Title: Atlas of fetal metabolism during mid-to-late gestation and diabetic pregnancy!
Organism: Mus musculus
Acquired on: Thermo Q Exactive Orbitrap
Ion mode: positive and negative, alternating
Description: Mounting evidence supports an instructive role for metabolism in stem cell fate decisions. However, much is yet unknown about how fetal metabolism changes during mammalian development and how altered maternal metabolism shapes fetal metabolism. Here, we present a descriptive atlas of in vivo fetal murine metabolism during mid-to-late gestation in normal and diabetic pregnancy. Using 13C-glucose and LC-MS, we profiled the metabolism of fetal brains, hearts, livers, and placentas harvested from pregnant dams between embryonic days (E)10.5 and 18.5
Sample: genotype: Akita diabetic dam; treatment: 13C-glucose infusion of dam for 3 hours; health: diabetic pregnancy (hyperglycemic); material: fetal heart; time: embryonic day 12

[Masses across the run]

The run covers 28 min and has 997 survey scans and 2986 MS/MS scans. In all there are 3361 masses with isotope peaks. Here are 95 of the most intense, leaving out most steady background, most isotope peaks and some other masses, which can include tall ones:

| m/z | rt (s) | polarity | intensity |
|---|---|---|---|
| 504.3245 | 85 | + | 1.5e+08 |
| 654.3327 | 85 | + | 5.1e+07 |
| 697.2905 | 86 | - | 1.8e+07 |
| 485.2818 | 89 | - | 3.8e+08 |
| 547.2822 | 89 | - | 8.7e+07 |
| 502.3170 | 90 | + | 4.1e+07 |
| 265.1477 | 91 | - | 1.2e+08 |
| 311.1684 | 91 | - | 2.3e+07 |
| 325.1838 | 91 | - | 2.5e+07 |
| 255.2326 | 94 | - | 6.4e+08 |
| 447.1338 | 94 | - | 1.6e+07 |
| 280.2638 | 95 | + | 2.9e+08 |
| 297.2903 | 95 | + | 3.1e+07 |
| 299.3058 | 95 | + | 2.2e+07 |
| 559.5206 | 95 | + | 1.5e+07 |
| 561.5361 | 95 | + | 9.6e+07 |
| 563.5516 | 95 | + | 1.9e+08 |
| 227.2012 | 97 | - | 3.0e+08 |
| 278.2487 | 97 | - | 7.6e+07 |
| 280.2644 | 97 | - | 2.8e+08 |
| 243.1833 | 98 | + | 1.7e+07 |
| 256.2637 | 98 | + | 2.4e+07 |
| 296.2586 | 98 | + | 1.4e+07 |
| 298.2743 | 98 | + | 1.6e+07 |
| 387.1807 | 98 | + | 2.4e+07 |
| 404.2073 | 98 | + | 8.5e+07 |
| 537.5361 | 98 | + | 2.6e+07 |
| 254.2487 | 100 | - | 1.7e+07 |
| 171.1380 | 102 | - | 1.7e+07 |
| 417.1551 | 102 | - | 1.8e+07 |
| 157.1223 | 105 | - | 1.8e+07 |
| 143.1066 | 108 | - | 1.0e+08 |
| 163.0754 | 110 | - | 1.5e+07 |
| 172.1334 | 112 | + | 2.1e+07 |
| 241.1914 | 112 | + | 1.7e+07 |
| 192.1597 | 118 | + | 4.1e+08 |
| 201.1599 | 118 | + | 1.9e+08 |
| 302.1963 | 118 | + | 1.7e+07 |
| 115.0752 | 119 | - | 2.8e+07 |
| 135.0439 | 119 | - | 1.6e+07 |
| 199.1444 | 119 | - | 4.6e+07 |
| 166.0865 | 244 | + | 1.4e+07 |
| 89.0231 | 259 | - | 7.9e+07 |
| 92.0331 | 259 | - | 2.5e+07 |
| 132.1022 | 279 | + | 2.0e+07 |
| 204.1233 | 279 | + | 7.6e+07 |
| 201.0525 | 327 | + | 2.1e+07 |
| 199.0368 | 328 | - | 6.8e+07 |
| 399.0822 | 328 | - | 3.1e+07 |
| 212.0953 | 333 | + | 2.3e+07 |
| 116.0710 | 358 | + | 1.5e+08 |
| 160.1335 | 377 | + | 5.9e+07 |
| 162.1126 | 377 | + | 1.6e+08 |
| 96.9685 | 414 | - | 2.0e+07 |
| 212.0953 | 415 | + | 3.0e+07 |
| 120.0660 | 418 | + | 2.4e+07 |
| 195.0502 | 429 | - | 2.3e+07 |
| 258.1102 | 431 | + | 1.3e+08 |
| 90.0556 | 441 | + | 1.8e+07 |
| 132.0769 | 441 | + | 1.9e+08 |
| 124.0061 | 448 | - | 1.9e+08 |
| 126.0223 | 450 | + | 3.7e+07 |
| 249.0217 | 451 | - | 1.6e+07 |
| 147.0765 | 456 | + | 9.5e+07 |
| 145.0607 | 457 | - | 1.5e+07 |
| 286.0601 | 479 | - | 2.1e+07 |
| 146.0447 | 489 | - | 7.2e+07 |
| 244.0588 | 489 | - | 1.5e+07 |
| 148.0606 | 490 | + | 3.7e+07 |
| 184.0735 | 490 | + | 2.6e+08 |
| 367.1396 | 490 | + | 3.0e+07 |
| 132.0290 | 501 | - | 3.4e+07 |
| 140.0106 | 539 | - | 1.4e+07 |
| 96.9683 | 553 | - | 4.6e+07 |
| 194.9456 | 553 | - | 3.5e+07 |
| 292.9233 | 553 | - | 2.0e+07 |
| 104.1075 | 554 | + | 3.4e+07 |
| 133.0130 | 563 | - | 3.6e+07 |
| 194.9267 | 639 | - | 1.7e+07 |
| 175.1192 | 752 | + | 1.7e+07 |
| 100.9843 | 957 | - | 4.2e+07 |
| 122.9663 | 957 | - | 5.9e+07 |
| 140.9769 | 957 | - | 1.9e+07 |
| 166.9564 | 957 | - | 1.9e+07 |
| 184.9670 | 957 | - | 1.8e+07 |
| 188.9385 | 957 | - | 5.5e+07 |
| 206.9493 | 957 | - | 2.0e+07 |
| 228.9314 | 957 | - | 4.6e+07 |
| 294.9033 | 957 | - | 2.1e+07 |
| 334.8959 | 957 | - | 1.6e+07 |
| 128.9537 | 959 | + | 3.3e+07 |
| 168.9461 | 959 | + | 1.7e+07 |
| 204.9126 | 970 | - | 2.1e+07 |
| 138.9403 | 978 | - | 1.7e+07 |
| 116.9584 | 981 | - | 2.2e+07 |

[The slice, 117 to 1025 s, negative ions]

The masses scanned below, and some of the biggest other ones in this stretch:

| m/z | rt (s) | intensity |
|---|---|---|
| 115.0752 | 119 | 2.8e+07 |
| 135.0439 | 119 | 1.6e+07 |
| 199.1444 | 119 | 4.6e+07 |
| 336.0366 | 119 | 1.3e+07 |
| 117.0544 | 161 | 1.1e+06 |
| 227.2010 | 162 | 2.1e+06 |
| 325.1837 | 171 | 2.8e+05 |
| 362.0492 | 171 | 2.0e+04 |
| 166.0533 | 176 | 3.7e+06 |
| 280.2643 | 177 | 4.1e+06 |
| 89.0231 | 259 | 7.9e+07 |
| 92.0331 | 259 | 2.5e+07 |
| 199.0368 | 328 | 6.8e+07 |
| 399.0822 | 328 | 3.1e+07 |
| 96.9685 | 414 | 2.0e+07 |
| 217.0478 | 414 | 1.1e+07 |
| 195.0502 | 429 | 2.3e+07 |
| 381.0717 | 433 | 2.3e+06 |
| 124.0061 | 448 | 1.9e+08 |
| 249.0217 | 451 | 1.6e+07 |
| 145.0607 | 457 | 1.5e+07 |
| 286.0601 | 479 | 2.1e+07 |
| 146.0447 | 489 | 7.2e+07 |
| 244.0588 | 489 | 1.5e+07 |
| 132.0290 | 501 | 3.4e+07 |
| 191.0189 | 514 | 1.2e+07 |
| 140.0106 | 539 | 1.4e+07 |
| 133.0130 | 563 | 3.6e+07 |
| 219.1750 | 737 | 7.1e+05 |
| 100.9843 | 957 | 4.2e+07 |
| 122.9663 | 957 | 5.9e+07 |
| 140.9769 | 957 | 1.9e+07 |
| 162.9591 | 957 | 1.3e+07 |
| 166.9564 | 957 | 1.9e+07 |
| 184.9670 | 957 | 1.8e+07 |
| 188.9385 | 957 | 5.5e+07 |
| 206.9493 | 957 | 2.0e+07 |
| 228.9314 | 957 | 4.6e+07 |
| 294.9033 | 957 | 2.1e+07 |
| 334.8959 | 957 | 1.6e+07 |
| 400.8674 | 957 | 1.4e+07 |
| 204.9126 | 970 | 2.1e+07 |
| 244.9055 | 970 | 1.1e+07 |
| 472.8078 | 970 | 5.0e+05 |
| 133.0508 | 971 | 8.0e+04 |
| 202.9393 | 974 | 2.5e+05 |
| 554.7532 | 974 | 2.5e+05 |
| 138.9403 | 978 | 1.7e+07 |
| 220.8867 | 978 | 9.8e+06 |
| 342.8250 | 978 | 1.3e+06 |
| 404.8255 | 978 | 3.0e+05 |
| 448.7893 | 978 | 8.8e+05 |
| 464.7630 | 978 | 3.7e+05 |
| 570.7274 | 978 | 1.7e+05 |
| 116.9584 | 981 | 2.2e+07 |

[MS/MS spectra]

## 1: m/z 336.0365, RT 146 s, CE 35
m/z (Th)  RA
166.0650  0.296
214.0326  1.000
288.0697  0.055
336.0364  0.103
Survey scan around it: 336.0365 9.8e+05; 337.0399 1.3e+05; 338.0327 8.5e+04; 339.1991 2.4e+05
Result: Formula candidates: C15H14NO4S2-, score 0.29.

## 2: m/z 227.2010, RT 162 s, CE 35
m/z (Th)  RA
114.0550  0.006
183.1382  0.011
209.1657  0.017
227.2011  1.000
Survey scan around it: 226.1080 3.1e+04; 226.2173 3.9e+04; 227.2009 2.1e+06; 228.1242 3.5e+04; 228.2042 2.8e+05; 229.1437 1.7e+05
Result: Best ion formula, uncertain: C14H27O2-. This scan alone may not settle the call.

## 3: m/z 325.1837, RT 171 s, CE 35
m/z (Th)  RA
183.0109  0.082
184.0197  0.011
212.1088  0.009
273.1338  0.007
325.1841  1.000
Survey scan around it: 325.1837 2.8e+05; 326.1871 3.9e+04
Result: The ion is C18H29O3S-. This scan alone may not settle the call.

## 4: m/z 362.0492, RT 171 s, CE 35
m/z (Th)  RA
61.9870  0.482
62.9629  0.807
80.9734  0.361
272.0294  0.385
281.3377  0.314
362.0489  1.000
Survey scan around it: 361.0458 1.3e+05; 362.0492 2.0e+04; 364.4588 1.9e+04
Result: Reads as inorganic or metal-containing ion.

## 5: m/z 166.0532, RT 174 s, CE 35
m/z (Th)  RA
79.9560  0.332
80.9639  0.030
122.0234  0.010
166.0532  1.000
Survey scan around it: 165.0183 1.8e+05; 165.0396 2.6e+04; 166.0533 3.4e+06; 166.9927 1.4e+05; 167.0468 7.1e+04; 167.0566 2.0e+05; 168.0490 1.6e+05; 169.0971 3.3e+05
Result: Reads as inorganic or metal-containing ion. This scan alone may not settle the call.

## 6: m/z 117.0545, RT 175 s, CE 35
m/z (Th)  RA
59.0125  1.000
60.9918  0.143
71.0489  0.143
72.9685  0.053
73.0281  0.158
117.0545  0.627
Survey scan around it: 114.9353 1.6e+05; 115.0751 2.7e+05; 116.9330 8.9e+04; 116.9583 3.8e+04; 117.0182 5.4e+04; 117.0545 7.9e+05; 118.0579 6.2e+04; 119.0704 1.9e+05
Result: Mass differences fit CH2O2 to 71.0489, C4H8 to 60.9918.

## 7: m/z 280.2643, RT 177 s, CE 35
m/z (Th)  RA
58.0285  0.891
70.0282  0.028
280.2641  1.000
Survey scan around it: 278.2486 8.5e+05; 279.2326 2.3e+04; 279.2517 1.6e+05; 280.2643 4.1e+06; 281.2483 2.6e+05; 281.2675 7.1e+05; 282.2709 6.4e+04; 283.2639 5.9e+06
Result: Ion C18H34NO-, likely [M-H]- of C18H35NO; structure open.

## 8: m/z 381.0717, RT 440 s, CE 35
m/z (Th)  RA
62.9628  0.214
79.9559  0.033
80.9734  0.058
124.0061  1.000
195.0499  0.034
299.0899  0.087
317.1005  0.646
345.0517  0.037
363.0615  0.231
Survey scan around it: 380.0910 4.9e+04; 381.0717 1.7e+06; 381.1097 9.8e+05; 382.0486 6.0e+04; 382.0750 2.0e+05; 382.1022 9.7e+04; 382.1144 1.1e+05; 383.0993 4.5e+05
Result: Mass differences fit H2O to 363.0615. Formula candidates: C13H18ClN2O9-, score 0.11.

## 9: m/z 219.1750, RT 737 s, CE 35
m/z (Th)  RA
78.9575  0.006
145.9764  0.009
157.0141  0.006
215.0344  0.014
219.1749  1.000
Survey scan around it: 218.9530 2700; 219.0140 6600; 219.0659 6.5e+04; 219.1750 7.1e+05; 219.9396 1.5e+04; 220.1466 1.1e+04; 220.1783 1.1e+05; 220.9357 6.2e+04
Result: Best ion formula, uncertain: C15H23O-.

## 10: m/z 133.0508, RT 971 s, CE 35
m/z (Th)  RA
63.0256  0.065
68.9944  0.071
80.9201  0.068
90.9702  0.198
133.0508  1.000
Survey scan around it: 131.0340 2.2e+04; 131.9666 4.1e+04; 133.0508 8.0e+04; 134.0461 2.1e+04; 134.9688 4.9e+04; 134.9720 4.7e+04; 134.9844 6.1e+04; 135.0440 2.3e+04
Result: The ion is C5H9O4-.

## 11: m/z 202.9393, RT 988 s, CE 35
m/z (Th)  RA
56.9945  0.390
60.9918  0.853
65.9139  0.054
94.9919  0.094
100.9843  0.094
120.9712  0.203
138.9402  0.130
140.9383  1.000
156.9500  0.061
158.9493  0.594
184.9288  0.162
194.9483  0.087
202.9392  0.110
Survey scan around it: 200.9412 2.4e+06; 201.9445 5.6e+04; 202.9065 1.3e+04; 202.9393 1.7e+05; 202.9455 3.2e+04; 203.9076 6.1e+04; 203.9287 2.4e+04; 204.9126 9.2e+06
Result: Reads as inorganic or metal-containing ion.

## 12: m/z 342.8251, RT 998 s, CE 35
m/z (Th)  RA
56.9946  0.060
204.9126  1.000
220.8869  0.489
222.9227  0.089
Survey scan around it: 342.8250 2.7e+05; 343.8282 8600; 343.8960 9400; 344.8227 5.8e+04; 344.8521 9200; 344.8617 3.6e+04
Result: Reads as inorganic or metal-containing ion.

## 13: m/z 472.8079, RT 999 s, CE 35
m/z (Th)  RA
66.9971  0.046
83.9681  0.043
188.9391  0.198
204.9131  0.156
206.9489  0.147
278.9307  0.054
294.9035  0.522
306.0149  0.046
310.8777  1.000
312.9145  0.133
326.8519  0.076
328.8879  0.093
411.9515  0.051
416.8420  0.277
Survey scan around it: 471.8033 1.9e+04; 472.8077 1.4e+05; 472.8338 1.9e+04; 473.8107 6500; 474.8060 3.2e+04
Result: Reads as inorganic or metal-containing ion.

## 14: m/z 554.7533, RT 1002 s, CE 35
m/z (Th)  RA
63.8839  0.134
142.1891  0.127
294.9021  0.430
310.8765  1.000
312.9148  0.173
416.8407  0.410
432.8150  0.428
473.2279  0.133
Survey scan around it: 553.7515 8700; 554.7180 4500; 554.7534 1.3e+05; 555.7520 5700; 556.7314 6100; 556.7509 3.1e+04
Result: Reads as inorganic or metal-containing ion.

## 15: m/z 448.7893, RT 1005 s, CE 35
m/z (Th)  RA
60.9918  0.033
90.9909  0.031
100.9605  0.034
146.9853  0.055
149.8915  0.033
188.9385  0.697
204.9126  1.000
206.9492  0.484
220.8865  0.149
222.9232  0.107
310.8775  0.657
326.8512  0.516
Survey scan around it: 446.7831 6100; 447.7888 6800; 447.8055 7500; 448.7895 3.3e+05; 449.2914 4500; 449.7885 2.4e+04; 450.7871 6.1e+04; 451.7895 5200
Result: Reads as inorganic or metal-containing ion.

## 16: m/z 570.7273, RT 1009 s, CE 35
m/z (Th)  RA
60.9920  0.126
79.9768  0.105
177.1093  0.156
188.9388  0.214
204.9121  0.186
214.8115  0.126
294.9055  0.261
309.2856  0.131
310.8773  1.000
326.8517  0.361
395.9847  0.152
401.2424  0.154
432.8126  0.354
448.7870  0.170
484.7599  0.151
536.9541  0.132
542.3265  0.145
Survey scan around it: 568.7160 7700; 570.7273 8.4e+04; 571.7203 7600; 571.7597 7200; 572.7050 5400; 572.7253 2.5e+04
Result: Reads as inorganic or metal-containing ion.

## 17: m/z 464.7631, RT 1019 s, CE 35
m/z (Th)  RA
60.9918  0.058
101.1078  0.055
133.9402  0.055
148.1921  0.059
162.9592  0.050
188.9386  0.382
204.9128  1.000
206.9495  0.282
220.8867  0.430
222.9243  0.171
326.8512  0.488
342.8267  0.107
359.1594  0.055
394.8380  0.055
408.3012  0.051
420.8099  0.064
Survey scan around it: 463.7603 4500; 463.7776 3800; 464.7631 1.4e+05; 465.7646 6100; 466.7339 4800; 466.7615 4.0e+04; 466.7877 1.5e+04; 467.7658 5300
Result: Reads as inorganic or metal-containing ion.

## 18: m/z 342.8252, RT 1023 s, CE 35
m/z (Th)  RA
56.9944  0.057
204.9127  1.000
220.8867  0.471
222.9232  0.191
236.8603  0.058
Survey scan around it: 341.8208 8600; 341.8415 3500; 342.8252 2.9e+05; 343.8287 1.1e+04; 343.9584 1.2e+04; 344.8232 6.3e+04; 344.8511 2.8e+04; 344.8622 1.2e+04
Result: Reads as inorganic or metal-containing ion.

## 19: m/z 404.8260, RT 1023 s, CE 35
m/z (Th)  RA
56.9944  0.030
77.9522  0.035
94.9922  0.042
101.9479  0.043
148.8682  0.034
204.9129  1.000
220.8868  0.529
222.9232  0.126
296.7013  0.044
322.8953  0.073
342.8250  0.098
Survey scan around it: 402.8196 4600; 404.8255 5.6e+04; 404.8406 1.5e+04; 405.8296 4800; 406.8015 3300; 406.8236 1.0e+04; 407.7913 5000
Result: Reads as inorganic or metal-containing ion.

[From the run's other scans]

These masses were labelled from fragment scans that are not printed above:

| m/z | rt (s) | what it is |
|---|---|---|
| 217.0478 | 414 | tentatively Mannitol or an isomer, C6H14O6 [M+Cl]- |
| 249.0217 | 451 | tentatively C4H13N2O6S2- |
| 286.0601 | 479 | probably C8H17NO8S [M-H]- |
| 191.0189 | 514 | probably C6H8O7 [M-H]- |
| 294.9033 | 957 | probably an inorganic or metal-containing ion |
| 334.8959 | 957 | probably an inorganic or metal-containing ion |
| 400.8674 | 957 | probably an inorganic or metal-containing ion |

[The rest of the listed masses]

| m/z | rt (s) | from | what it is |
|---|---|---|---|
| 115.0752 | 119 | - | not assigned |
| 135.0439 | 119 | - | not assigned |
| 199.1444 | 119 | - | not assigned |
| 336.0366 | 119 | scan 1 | not assigned |
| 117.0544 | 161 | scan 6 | not assigned |
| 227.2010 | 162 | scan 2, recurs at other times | tentatively C14H27O2- (perhaps background, or a peak's tail) |
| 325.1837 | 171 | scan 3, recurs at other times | probably C18H29O3S- (perhaps background, or a peak's tail) |
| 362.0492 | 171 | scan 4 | probably an inorganic or metal-containing ion |
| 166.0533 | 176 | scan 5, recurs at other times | probably an inorganic or metal-containing ion (perhaps background, or a peak's tail) |
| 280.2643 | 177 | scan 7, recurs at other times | probably C18H35NO [M-H]- (perhaps background, or a peak's tail) |
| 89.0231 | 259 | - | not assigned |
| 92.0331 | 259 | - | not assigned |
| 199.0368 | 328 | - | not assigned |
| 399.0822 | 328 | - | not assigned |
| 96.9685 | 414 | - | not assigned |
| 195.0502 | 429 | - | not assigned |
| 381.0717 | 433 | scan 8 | not assigned |
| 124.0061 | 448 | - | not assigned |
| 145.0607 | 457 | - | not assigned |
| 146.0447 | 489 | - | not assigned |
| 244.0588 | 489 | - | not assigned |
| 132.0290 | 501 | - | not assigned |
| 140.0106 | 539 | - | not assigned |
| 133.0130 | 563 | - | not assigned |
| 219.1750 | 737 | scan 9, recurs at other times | tentatively C15H23O- (perhaps background, or a peak's tail) |
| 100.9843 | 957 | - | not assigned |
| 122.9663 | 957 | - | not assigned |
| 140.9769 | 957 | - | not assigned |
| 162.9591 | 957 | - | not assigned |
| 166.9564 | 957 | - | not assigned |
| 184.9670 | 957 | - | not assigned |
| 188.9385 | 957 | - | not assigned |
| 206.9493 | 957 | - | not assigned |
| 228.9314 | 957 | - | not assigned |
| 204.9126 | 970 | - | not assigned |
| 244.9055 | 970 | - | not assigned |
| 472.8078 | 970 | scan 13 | probably an inorganic or metal-containing ion |
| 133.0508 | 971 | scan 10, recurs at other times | probably C5H9O4- (perhaps background, or a peak's tail) |
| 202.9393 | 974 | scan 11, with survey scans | probably an isotope peak of 200.9412 |
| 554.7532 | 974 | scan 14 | probably an inorganic or metal-containing ion |
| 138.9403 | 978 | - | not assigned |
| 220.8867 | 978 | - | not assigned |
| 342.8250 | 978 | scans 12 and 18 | probably an inorganic or metal-containing ion |
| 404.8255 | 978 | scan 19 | probably an inorganic or metal-containing ion |
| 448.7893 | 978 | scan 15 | probably an inorganic or metal-containing ion |
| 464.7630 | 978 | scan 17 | probably an inorganic or metal-containing ion |
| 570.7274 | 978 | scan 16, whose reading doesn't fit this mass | not assigned |
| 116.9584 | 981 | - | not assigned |